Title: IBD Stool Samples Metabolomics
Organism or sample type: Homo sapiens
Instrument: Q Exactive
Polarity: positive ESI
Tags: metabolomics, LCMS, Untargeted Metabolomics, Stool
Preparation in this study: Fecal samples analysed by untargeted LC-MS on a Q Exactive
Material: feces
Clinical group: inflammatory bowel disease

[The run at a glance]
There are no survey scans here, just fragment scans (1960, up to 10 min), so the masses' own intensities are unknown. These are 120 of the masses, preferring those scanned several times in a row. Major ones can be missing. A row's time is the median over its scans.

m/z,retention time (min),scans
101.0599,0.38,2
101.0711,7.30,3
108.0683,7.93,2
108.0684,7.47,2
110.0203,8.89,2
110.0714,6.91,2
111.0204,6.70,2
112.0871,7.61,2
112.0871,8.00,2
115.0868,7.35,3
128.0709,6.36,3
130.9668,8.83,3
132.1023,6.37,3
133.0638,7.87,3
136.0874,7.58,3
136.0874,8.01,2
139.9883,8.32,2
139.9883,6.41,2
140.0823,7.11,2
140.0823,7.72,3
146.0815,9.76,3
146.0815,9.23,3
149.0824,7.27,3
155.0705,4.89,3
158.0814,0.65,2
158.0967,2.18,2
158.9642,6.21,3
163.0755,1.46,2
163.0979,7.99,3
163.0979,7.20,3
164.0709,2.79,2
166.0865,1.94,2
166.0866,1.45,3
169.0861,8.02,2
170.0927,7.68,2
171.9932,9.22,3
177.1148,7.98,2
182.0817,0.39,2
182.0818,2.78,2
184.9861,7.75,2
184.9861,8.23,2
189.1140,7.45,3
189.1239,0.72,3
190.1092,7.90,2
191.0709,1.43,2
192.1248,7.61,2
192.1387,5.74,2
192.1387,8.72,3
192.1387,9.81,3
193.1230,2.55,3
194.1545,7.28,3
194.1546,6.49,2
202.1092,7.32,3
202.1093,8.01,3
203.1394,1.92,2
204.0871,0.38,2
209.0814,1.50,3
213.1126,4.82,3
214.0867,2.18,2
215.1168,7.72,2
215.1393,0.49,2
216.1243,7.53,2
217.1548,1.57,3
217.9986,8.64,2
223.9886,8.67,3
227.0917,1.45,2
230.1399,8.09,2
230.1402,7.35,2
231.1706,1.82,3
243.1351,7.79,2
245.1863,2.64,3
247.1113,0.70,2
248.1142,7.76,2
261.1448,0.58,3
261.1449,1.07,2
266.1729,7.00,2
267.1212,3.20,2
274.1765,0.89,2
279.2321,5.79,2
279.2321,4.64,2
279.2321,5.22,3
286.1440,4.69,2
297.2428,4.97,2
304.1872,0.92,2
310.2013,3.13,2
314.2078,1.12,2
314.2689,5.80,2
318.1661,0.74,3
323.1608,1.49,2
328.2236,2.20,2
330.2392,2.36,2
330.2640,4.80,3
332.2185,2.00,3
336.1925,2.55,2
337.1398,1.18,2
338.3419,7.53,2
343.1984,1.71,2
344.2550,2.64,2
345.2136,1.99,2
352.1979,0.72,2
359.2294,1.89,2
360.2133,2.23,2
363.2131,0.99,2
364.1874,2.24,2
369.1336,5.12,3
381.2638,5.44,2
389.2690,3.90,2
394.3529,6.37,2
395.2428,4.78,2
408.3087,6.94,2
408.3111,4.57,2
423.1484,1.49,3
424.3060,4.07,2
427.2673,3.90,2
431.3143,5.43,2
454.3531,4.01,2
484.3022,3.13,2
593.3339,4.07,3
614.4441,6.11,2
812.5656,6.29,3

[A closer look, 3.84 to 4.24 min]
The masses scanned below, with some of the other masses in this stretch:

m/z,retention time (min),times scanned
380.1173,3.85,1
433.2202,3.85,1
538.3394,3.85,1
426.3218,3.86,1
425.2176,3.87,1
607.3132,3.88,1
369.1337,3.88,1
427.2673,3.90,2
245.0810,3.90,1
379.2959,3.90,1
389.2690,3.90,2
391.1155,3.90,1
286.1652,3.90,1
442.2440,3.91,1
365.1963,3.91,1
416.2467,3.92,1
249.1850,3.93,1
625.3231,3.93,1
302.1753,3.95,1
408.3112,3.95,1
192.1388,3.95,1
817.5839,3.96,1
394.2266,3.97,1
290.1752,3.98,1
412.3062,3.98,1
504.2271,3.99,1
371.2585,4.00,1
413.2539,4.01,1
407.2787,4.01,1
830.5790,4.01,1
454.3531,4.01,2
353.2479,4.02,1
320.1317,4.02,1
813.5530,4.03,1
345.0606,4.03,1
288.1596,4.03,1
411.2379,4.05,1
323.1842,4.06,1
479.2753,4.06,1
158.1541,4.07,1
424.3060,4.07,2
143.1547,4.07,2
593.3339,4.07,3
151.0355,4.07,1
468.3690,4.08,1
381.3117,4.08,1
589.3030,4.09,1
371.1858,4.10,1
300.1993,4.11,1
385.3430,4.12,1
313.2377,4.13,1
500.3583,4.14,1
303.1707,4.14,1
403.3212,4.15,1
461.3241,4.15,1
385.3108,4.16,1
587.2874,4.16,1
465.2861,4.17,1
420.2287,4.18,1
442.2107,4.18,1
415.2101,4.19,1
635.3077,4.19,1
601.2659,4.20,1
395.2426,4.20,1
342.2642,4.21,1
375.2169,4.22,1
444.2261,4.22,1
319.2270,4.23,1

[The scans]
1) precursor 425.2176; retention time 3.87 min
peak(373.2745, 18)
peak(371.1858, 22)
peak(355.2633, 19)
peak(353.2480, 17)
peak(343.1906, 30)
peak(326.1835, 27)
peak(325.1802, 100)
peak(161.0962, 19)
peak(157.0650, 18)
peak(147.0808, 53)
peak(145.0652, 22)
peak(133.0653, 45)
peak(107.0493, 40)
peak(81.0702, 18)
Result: Likely formula C22H32O8 ([M+H]+, ion C22H33O8+).
Peak assignments: 371.1858: C22H27O5+ (3 H2O lost); 343.1906: C21H27O4+; 325.1802: C21H25O3+; 161.0962: C11H13O+; 157.0650: C11H9O+; 147.0808: C10H11O+; 145.0652: C10H9O+; 133.0653: C9H9O+; 107.0493: C7H7O+; 81.0702: C6H9+

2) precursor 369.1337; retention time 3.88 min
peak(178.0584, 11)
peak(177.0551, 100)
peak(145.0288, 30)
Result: Level 2: curcumin | C21H20O6 | [M+H]+ | c1(C=CC(=O)CC(=O)C=Cc2ccc(O)c(OC)c2)ccc(O)c(OC)c1. Compound class: Phenylpropanoids and polyketides > Diarylheptanoids.
Peak assignments: 177.0551: C10H9O3+ feruloyl acylium; 145.0288: C9H5O2+

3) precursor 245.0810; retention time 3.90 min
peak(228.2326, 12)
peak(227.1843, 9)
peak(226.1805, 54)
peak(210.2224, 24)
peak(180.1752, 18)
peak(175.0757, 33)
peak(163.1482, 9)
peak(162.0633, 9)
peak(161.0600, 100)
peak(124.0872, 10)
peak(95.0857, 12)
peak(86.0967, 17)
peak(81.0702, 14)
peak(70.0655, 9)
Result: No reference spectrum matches. No formula scored well. Low-mass fragments fit 124.0872 C6H10N3+, 86.0967 C5H12N+, 81.0702 C6H9+, 70.0655 C4H8N+. Commonly read as 86.0967 (leucine or isoleucine immonium), though other structures fit.

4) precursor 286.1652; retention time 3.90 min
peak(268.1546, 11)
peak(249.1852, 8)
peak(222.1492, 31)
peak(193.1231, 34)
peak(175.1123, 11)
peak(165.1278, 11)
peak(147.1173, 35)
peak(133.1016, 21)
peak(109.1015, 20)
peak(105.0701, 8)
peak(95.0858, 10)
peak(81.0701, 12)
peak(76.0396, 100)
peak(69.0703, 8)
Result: A weak lead: FA 12:2;O2 amide of glycine, C14H23NO5, [M+H]+.
Peak assignments: 268.1546: C14H22NO4+ (H2O lost); 222.1492: C13H20NO2+ (CH2O2 + H2O lost); 193.1231: C12H17O2+ (C2H7NO3 lost); 175.1123: C12H15O+; 165.1278: C11H17O+; 147.1173: C11H15+; 133.1016: C10H13+; 109.1015: C8H13+; 105.0701: C8H9+; 95.0858: C7H11+; 81.0701: C6H9+; 76.0396: C2H6NO2+; 69.0703: C5H9+

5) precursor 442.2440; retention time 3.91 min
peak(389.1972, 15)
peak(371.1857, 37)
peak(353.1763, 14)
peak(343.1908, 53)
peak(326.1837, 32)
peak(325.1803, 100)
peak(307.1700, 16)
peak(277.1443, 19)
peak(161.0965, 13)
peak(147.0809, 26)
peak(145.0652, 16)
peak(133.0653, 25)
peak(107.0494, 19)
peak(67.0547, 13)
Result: Comes out with scan 1, and together they fit one molecule, C22H32O8, as [M+H]+ there and [M+NH4]+ here. That would make the ion C22H36NO8+.
Peak assignments: 389.1972: C22H29O6+ (2 H2O + NH3 lost); 371.1857: C22H27O5+; 353.1763: C22H25O4+; 343.1908: C21H27O4+; 325.1803: C21H25O3+; 307.1700: C21H23O2+; 277.1443: C16H21O4+; 161.0965: C11H13O+; 147.0809: C10H11O+; 145.0652: C10H9O+; 133.0653: C9H9O+; 107.0494: C7H7O+; 67.0547: C5H7+

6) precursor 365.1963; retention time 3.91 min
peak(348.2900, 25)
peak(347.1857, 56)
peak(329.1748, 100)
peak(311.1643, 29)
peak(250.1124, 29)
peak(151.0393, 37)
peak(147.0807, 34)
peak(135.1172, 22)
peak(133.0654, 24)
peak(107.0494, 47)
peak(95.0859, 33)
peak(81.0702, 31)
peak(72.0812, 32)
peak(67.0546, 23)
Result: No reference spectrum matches. No formula scored well. Mass differences fit H2O to 347.1857, 2 H2O to 329.1748, 3 H2O to 311.1643. Low-mass fragments fit 135.1172 C10H15+, 107.0494 C7H7O+, 95.0859 C7H11+, 81.0702 C6H9+, 72.0812 C4H10N+, 67.0546 C5H7+.

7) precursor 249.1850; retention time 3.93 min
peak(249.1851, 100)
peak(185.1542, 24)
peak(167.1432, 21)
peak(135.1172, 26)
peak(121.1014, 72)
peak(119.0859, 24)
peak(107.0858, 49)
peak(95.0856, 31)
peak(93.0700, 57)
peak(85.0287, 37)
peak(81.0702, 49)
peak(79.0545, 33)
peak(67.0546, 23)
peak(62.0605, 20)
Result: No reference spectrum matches. No formula scored well. Low-mass fragments fit 167.1432 C11H19O+, 135.1172 C10H15+, 121.1014 C9H13+, 119.0859 C9H11+, 107.0858 C8H11+, 95.0856 C7H11+, 93.0700 C7H9+, 85.0287 C4H5O2+, 81.0702 C6H9+, 79.0545 C6H7+, 67.0546 C5H7+.

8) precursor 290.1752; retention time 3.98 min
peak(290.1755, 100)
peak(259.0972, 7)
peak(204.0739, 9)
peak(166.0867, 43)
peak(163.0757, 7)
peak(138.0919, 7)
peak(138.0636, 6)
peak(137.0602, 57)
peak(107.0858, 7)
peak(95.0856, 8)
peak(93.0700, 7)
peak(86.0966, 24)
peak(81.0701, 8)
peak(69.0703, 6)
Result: Composition C17H24NO3+; not identified further.
Peak assignments: 290.1755: C17H24NO3+ (precursor); 166.0867: C9H12NO2+; 163.0757: C10H11O2+; 138.0919: C8H12NO+; 137.0602: C8H9O2+; 107.0858: C8H11+; 95.0856: C7H11+; 93.0700: C7H9+; 86.0966: C5H12N+; 81.0701: C6H9+; 69.0703: C5H9+

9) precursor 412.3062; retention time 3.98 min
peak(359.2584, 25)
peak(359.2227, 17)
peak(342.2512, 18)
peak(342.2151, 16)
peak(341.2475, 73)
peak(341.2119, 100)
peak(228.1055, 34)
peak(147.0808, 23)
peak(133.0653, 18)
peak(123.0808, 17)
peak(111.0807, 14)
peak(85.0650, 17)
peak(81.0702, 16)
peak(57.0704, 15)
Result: Best ion formula, uncertain: C23H42NO5+.
Peak assignments: 359.2584: C23H35O3+ (2 H2O + NH3 lost); 341.2475: C23H33O2+; 147.0808: C10H11O+; 133.0653: C9H9O+; 123.0808: C8H11O+; 111.0807: C7H11O+; 85.0650: C5H9O+; 81.0702: C6H9+; 57.0704: C4H9+

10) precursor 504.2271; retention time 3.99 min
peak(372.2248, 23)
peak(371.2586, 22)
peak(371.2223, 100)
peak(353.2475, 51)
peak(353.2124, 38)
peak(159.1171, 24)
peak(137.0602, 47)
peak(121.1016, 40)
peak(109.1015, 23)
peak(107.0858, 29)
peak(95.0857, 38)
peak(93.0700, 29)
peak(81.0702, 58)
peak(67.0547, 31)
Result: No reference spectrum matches. No formula scored well. Low-mass fragments fit 159.1171 C12H15+, 137.0602 C8H9O2+, 121.1016 C9H13+, 109.1015 C8H13+, 107.0858 C8H11+, 95.0857 C7H11+, 93.0700 C7H9+, 81.0702 C6H9+, 67.0547 C5H7+.

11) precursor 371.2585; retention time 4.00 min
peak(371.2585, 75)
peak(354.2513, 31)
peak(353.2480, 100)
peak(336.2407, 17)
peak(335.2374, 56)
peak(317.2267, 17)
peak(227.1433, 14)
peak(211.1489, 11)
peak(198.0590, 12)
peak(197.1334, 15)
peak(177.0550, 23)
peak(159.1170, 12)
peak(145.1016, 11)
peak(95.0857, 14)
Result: Likely formula C24H38O5 ([M+H-2H2O]+, ion C24H35O3+). Likely class: Steroids and steroid derivatives.
Ranked candidates for C24H38O5 [M+H-2H2O]+: CC(CCC(=O)O)C1CCC2C3C(=CC(O)C12C)C1(C)CCC(O)CC1CC3O, p=12%; CC(CCC(=O)O)C1CCC2C3C(=O)C(O)C4CC(O)CCC4(C)C3CCC12C, p=10%; CC(CCC(=O)O)C1CCC2C3C(O)C=C4CC(O)CCC4(C)C3C(O)CC12C, p=3%; something else, p=75%
Peak assignments: 371.2585: C24H35O3+ (precursor); 353.2480: C24H33O2+ (H2O lost); 335.2374: C24H31O+ (2 H2O lost); 317.2267: C24H29+ (3 H2O lost); 227.1433: C16H19O+; 211.1489: C16H19+; 197.1334: C15H17+; 177.0550: C10H9O3+; 159.1170: C12H15+; 145.1016: C11H13+; 95.0857: C7H11+

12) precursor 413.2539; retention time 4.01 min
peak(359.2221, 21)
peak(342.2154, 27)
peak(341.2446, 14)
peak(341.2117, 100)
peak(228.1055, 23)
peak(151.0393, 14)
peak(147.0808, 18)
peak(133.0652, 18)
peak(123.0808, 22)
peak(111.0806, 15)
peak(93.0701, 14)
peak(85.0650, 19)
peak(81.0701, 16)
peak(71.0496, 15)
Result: Best ion formula, uncertain: C22H37O7+.
Peak assignments: 359.2221: C22H31O4+ (3 H2O lost); 341.2117: C22H29O3+; 151.0393: C8H7O3+; 147.0808: C10H11O+; 133.0652: C9H9O+; 123.0808: C8H11O+; 111.0806: C7H11O+; 93.0701: C7H9+; 85.0650: C5H9O+; 81.0701: C6H9+; 71.0496: C4H7O+

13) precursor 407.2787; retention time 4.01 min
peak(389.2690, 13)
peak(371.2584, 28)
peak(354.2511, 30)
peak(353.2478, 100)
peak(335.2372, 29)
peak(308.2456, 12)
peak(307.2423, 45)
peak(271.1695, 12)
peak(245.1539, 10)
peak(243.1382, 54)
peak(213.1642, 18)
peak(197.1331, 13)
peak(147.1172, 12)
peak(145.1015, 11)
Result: Comes out with scan 11, and the two masses fit one molecule, C24H38O5, as [M+H-2H2O]+ there and [M+H]+ here. [M+H]+ of 3-alpha-7-beta-12-keto (C24H38O5); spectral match. C(C)(CCC(=O)O)C1CCC2C3C(O)CC4CC(O)CCC4(C)C3CC(=O)C12C Stereochemistry is not determined. Compound class: Steroids and steroid derivatives.
Peak assignments: 389.2690: C24H37O4+ (H2O lost); 371.2584: C24H35O3+ (2 H2O lost); 353.2478: C24H33O2+ (3 H2O lost); 335.2372: C24H31O+; 307.2423: C23H31+; 245.1539: C16H21O2+; 213.1642: C16H21+; 197.1331: C15H17+; 147.1172: C11H15+; 145.1015: C11H13+

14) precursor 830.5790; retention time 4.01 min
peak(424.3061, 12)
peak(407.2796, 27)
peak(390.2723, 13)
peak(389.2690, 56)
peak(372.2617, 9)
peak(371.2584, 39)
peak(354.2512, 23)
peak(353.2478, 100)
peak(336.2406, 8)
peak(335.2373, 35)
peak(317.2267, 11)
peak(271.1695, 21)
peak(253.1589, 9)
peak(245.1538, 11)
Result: Elutes with scan 13, and together they fit one molecule, C24H38O5, as [M+H]+ there and [2M+NH4]+ here. [2M+NH4]+ of C24H38O5; best candidate, uncertain: 3-alpha-7-beta-12-keto, CC(CCC(=O)O)C1CCC2C3C(O)CC4CC(O)CCC4(C)C3CC(=O)C12C. Likely class: Steroids and steroid derivatives. Another ion of the same compound would help confirm this.
Peak assignments: 424.3061: C24H42NO5+; 407.2796: C24H39O5+; 389.2690: C24H37O4+; 371.2584: C24H35O3+; 353.2478: C24H33O2+; 335.2373: C24H31O+; 317.2267: C24H29+; 271.1695: C18H23O2+; 253.1589: C18H21O+; 245.1538: C16H21O2+

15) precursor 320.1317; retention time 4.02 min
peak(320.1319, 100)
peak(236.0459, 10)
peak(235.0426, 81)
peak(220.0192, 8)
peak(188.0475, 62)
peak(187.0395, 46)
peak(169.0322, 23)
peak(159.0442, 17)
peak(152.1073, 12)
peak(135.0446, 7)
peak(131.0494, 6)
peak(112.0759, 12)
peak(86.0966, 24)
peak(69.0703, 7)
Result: Likely formula C17H21NO3S ([M+H]+, ion C17H22NO3S+).
Peak assignments: 320.1319: C17H22NO3S+ (precursor); 235.0426: C12H11O3S+ (C5H11N lost); 188.0475: C11H8O3+•; 187.0395: C11H7O3+; 169.0322: C8H9O2S+; 159.0442: C10H7O2+; 152.1073: C9H14NO+; 135.0446: C8H7O2+; 131.0494: C9H7O+; 112.0759: C6H10NO+; 86.0966: C5H12N+; 69.0703: C5H9+

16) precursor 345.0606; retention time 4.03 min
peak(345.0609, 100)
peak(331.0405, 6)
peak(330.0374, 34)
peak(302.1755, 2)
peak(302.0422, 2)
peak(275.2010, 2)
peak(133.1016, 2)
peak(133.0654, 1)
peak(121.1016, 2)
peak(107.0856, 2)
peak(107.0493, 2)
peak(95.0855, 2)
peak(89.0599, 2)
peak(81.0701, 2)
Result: Composition C17H13O8+; not identified further.
Peak assignments: 345.0609: C17H13O8+ (precursor); 330.0374: C16H10O8+•; 133.0654: C9H9O+; 107.0493: C7H7O+

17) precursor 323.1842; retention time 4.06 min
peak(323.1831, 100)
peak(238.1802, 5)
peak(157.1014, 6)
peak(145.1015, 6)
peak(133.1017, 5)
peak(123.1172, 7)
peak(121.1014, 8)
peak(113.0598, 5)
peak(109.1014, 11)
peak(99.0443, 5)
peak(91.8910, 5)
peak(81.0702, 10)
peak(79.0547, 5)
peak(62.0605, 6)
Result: Likely formula C16H28O5 ([M+Na]+, ion C16H28NaO5+). Another ion of the same compound would help confirm this.
Peak assignments: 323.1831: C16H28NaO5+ (precursor); 157.1014: C12H13+; 145.1015: C11H13+; 133.1017: C10H13+; 123.1172: C9H15+; 121.1014: C9H13+; 113.0598: C6H9O2+; 109.1014: C8H13+; 99.0443: C5H7O2+; 81.0702: C6H9+; 79.0547: C6H7+

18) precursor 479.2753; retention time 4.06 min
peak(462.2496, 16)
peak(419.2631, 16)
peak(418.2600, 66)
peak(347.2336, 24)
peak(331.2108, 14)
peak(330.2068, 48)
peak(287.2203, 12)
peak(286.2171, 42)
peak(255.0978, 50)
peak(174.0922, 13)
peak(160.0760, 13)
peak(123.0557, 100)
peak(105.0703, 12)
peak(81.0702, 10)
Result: Best ion formula, uncertain: C25H39N2O7+.
Peak assignments: 462.2496: C25H36NO7+ (NH3 lost); 418.2600: C24H36NO5+ (CH3NO2 lost); 347.2336: C20H31N2O3+; 330.2068: C20H28NO3+; 286.2171: C19H28NO+; 255.0978: C11H15N2O5+; 174.0922: C11H12NO+; 160.0760: C10H10NO+; 123.0557: C6H7N2O+; 105.0703: C8H9+; 81.0702: C6H9+

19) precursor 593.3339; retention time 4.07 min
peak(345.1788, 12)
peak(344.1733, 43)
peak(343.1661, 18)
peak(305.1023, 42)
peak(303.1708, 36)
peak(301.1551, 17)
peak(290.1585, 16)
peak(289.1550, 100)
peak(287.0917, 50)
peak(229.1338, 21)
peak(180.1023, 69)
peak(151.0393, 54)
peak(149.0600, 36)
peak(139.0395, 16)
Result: Likely formula C33H44N4O6 ([M+H]+, ion C33H45N4O6+). Likely class: Tetrapyrroles and derivatives.
Ranked candidates for C33H44N4O6 [M+H]+: Urobilinogen, CCC1=C(C)C(Cc2[nH]c(Cc3[nH]c(CC4NC(=O)C(C)=C4CC)c(C)c3CCC(=O)O)c(CCC(=O)O)c2C)NC1=O, p=46%; CCC1=C(C)C(=CC2=NC(Cc3[nH]c(CC4NC(=O)C(C)C4CC)c(C)c3CCC(=O)O)C(CCC(=O)O)=C2C)NC1=O, p=3%; something else, p=51%
Peak assignments: 344.1733: C19H24N2O4+•; 343.1661: C19H23N2O4+; 305.1023: C16H17O6+; 303.1708: C17H23N2O3+; 301.1551: C17H21N2O3+; 289.1550: C16H21N2O3+; 287.0917: C16H15O5+; 229.1338: C14H17N2O+; 180.1023: C10H14NO2+; 151.0393: C8H7O3+; 149.0600: C9H9O2+; 139.0395: C7H7O3+

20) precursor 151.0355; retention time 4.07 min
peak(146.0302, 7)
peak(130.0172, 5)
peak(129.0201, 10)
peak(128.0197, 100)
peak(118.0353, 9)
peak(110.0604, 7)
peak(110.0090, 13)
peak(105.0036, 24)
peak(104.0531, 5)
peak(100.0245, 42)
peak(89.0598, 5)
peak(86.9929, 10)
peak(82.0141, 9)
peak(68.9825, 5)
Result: Likely magnesium adduct ion: MgC5H7N2O2+.

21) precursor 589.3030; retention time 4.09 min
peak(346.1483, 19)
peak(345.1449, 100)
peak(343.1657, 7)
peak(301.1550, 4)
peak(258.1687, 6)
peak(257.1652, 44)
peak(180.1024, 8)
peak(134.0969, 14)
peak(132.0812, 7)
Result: Likely formula C33H40N4O6 ([M+H]+, ion C33H41N4O6+). Likely class: Tetrapyrroles and derivatives.
Ranked candidates for C33H40N4O6 [M+H]+: C=CC1=C(C)C(=O)NC1Cc1[nH]c(Cc2[nH]c3c(c2C)C(=O)CC3=C2NC(C(=O)O)C(C)C2CCC(=O)O)c(CC)c1C, p=33%; C=CC1=C(C)C(=O)NC1Cc1[nH]c(Cc2[nH]c3c(c2C)C(=O)CC3=C2NC(CC(=O)O)C(C)C2CC(=O)O)c(CC)c1C, p=8%; CC=C1C(Cc2[nH]c(Cc3[nH]c(CC4=NC(=O)C(CC)=C4C)c(C)c3CCC(=O)O)c(CCC(=O)O)c2C)=NC(=O)C1C, p=6%; something else, p=53%
Peak assignments: 345.1449: C18H21N2O5+; 343.1657: C19H23N2O4+; 257.1652: C16H21N2O+; 180.1024: C10H14NO2+; 134.0969: C9H12N+; 132.0812: C9H10N+

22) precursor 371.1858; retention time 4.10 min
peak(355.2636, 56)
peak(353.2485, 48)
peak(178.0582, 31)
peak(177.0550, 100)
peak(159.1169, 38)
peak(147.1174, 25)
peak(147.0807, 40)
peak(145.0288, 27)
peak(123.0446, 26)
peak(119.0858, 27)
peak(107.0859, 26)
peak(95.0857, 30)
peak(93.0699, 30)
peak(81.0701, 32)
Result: Likely formula C22H26O5 ([M+H]+, ion C22H27O5+).
Peak assignments: 177.0550: C10H9O3+; 159.1169: C12H15+; 147.1174: C11H15+; 147.0807: C10H11O+; 145.0288: C9H5O2+; 123.0446: C7H7O2+; 119.0858: C9H11+; 107.0859: C8H11+; 95.0857: C7H11+; 93.0699: C7H9+; 81.0701: C6H9+

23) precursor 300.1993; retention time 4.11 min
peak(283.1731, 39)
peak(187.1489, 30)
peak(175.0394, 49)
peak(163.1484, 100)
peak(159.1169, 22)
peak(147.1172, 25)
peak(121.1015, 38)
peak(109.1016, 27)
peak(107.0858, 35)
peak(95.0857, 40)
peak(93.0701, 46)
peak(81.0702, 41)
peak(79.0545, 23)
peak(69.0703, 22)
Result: Best ion formula, uncertain: C16H30NO2S+.
Peak assignments: 283.1731: C16H27O2S+ (NH3 lost); 187.1489: C14H19+; 163.1484: C12H19+; 159.1169: C12H15+; 147.1172: C11H15+; 121.1015: C9H13+; 109.1016: C8H13+; 107.0858: C8H11+; 95.0857: C7H11+; 93.0701: C7H9+; 81.0702: C6H9+; 79.0545: C6H7+; 69.0703: C5H9+

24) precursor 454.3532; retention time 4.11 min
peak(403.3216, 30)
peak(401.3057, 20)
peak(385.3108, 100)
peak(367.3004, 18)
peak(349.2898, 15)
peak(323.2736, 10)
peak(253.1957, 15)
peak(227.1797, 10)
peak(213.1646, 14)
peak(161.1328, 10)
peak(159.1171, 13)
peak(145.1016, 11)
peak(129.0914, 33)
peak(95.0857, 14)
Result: Best ion formula, uncertain: C26H48NO5+.

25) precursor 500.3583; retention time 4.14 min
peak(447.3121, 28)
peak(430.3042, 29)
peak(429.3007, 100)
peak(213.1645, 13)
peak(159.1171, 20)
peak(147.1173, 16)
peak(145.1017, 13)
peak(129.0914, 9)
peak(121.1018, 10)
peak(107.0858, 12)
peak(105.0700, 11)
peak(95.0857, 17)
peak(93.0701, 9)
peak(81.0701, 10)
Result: Composition C27H50NO7+; not identified further. Likely class: Steroids and steroid derivatives.
Peak assignments: 447.3121: C27H43O5+ (2 H2O + NH3 lost); 429.3007: C27H41O4+; 213.1645: C16H21+; 159.1171: C12H15+; 147.1173: C11H15+; 145.1017: C11H13+; 129.0914: C7H13O2+; 121.1018: C9H13+; 107.0858: C8H11+; 105.0700: C8H9+; 95.0857: C7H11+; 93.0701: C7H9+; 81.0701: C6H9+

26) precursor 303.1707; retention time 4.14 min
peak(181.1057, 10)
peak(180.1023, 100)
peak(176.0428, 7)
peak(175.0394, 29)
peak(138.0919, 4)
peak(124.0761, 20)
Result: Best ion formula, uncertain: C17H23N2O3+.
Peak assignments: 180.1023: C10H14NO2+; 175.0394: C10H7O3+; 124.0761: C7H10NO+

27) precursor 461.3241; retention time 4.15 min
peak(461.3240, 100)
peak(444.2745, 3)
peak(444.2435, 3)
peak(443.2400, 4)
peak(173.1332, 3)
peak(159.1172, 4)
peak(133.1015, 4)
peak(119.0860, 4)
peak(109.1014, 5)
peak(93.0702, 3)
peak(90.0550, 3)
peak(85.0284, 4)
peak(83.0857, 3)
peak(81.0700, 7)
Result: Likely formula C26H46O5 ([M+Na]+, ion C26H46NaO5+). Likely class: Steroids and steroid derivatives. Another ion of the same compound would help confirm this.
Peak assignments: 461.3240: C26H46NaO5+ (precursor); 173.1332: C13H17+; 159.1172: C12H15+; 133.1015: C10H13+; 119.0860: C9H11+; 109.1014: C8H13+; 93.0702: C7H9+; 85.0284: C4H5O2+; 83.0857: C6H11+; 81.0700: C6H9+

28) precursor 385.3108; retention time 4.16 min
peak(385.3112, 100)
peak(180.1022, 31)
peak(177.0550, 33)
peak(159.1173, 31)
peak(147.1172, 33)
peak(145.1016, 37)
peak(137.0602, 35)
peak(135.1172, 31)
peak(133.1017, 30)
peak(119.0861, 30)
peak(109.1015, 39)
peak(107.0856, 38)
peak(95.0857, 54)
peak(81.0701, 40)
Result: Composition C26H41O2+; not identified further. Likely class: Steroids and steroid derivatives.
Peak assignments: 385.3112: C26H41O2+ (precursor); 159.1173: C12H15+; 147.1172: C11H15+; 145.1016: C11H13+; 137.0602: C8H9O2+; 135.1172: C10H15+; 133.1017: C10H13+; 119.0861: C9H11+; 109.1015: C8H13+; 107.0856: C8H11+; 95.0857: C7H11+; 81.0701: C6H9+

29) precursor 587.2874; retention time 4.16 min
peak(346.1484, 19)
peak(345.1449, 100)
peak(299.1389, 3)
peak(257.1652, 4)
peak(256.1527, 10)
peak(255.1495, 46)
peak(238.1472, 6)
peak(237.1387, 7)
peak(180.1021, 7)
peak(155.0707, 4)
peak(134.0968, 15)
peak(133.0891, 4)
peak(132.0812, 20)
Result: Likely formula C33H38N4O6 ([M+H]+, ion C33H39N4O6+). Likely class: Tetrapyrroles and derivatives.
Peak assignments: 345.1449: C18H21N2O5+; 255.1495: C16H19N2O+; 237.1387: C16H17N2+; 180.1021: C10H14NO2+; 155.0707: C8H11O3+; 134.0968: C9H12N+; 132.0812: C9H10N+

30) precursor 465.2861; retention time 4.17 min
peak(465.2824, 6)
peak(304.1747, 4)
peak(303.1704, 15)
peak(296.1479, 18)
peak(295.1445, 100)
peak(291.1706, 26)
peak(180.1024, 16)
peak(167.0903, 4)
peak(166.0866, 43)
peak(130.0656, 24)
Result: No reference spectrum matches. Candidate ion formulas, none certain: C27H37N4O3+, score 0.55. If right, neutral C27H36N4O3, [M+H]+. Under C27H37N4O3+: peaks explained: 303.1704 C17H23N2O3+, 295.1445 C18H19N2O2+, 291.1706 C16H23N2O3+, 180.1024 C10H14NO2+, 166.0866 C9H12NO2+, 130.0656 C9H8N+.

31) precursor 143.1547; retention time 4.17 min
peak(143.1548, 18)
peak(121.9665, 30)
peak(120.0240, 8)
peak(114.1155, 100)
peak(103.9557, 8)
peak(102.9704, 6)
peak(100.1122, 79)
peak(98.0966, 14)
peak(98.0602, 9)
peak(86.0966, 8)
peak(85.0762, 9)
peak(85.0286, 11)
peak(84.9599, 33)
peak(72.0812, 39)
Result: Likely formula C8H18N2 ([M+H]+, ion C8H19N2+).
Peak assignments: 143.1548: C8H19N2+ (precursor); 100.1122: C6H14N+ (C2H5N lost); 98.0966: C6H12N+ (C2H7N lost); 86.0966: C5H12N+ (C3H7N lost); 85.0762: C4H9N2+ (C4H10 lost); 72.0812: C4H10N+ (C4H9N lost)

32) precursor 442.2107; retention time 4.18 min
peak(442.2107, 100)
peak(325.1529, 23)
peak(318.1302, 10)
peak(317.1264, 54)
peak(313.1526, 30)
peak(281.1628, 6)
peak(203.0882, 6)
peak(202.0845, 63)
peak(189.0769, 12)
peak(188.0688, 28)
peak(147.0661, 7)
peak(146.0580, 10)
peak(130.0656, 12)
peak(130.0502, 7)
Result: Likely formula C25H29N3O3 ([M+Na]+, ion C25H29N3NaO3+).
Peak assignments: 442.2107: C25H29N3NaO3+ (precursor); 325.1529: C17H22N2NaO3+; 317.1264: C18H18N2NaO2+; 313.1526: C16H22N2NaO3+; 281.1628: C16H22N2NaO+; 202.0845: C10H13NNaO2+; 189.0769: C9H12NNaO2+•; 188.0688: C9H11NNaO2+; 146.0580: C7H9NNaO+; 130.0656: C9H8N+; 130.0502: C5H8NO3+

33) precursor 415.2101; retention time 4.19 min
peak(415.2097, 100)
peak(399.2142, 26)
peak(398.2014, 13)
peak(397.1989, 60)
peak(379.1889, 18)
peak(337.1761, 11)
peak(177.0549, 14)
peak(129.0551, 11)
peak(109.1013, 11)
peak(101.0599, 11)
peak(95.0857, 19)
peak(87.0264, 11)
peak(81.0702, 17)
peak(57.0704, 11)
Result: Best ion formula, uncertain: C22H32NaO6+.
Peak assignments: 415.2097: C22H32NaO6+ (precursor); 397.1989: C22H30NaO5+ (H2O lost); 177.0549: C10H9O3+; 129.0551: C6H9O3+; 109.1013: C8H13+; 101.0599: C5H9O2+; 95.0857: C7H11+; 81.0702: C6H9+; 57.0704: C4H9+

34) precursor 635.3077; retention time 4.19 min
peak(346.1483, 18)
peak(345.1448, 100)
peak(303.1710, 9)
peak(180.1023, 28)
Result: Likely formula C34H42N4O8 ([M+H]+, ion C34H43N4O8+). Likely class: Tetrapyrroles and derivatives.
Peak assignments: 345.1448: C18H21N2O5+; 303.1710: C17H23N2O3+; 180.1023: C10H14NO2+

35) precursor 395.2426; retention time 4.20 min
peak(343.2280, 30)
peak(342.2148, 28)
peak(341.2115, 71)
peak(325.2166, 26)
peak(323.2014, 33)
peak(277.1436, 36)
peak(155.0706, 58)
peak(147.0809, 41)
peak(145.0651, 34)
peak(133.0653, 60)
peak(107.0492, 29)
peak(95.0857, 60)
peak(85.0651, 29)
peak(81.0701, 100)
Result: Likely formula C22H34O6 ([M+H]+, ion C22H35O6+).
Peak assignments: 341.2115: C22H29O3+ (3 H2O lost); 323.2014: C22H27O2+; 277.1436: C16H21O4+; 155.0706: C8H11O3+; 147.0809: C10H11O+; 145.0651: C10H9O+; 133.0653: C9H9O+; 107.0492: C7H7O+; 95.0857: C7H11+; 85.0651: C5H9O+; 81.0701: C6H9+

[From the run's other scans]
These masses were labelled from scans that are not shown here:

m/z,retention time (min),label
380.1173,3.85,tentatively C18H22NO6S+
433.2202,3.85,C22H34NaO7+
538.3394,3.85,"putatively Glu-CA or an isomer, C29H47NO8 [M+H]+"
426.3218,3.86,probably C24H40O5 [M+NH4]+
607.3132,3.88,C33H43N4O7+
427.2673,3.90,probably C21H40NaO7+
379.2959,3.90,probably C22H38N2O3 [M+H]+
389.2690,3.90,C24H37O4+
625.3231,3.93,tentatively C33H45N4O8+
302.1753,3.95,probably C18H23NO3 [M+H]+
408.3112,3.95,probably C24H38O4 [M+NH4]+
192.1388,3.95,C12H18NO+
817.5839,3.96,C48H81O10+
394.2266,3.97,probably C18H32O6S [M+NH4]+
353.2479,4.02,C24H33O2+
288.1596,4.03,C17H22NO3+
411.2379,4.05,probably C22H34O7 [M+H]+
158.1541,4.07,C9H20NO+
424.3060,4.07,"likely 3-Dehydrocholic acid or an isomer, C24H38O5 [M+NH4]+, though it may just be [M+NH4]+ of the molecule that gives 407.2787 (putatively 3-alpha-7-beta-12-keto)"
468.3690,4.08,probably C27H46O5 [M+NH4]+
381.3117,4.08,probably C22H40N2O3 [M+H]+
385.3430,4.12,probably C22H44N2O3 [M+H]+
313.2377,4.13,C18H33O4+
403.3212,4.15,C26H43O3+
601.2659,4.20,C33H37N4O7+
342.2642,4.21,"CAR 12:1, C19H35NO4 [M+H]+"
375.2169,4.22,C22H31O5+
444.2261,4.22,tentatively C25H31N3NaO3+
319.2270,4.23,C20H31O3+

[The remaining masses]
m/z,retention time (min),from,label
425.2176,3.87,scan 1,probably C22H32O8 [M+H]+
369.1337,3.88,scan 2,"putatively curcumin, C21H20O6 [M+H]+"
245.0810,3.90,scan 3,unknown
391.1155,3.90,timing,probably [M+Na]+ of the molecule that gives 369.1337 (putatively curcumin)
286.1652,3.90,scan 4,"tentatively FA 12:2;O2 amide of glycine, C14H23NO5 [M+H]+"
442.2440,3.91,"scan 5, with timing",probably [M+NH4]+ of the molecule that gives 425.2176 (C22H32O8)
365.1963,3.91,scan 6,unknown
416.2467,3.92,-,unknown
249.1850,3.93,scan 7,unknown
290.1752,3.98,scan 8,C17H24NO3+
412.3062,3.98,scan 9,tentatively C23H42NO5+
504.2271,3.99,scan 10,unknown
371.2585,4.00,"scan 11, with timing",probably [M+H-2H2O]+ of the molecule that gives 407.2787 (putatively 3-alpha-7-beta-12-keto)
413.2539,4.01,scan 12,tentatively C22H37O7+
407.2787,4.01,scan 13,"putatively 3-alpha-7-beta-12-keto, C24H38O5 [M+H]+"
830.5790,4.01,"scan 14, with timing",probably [2M+NH4]+ of the molecule that gives 407.2787 (putatively 3-alpha-7-beta-12-keto)
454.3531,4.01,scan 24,tentatively C26H48NO5+
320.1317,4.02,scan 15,probably C17H21NO3S [M+H]+
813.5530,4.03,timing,probably [2M+H]+ of the molecule that gives 407.2787 (putatively 3-alpha-7-beta-12-keto)
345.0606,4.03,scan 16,C17H13O8+
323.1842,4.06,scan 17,probably C16H28O5 [M+Na]+
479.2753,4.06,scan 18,tentatively C25H39N2O7+
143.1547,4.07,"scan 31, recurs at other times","probably C8H18N2 [M+H]+ (perhaps background, or a peak's tail)"
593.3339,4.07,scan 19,probably C33H44N4O6 [M+H]+
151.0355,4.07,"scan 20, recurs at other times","probably a magnesium adduct ion (perhaps background, or a peak's tail)"
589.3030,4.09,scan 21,probably C33H40N4O6 [M+H]+
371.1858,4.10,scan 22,probably C22H26O5 [M+H]+
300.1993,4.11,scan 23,tentatively C16H30NO2S+
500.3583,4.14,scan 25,C27H50NO7+
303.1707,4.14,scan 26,tentatively C17H23N2O3+
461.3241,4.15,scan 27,probably C26H46O5 [M+Na]+
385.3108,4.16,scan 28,C26H41O2+
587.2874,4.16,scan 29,probably C33H38N4O6 [M+H]+
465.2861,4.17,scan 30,unknown
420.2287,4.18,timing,probably [M+H]+ of the molecule that gives 442.2107 (C25H29N3O3)
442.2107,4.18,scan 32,probably C25H29N3O3 [M+Na]+
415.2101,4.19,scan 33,tentatively C22H32NaO6+
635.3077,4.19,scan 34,probably C34H42N4O8 [M+H]+
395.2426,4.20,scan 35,probably C22H34O6 [M+H]+

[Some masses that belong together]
- At 3.87 min, 2 masses probably come from one molecule, C22H32O8: 425.2176 [M+H]+ and 442.2440 [M+NH4]+.
- At 3.88 min, 2 masses probably come from one molecule, putatively curcumin (C21H20O6): 369.1337 [M+H]+ and 391.1155 [M+Na]+.
- At 4.01 min, 4 masses probably come from one molecule, putatively 3-alpha-7-beta-12-keto (C24H38O5): 407.2787 [M+H]+, 371.2585 [M+H-2H2O]+, 813.5530 [2M+H]+ and 830.5790 [2M+NH4]+.
- At 4.18 min, 2 masses probably come from one molecule, C25H29N3O3: 442.2107 [M+Na]+ and 420.2287 [M+H]+.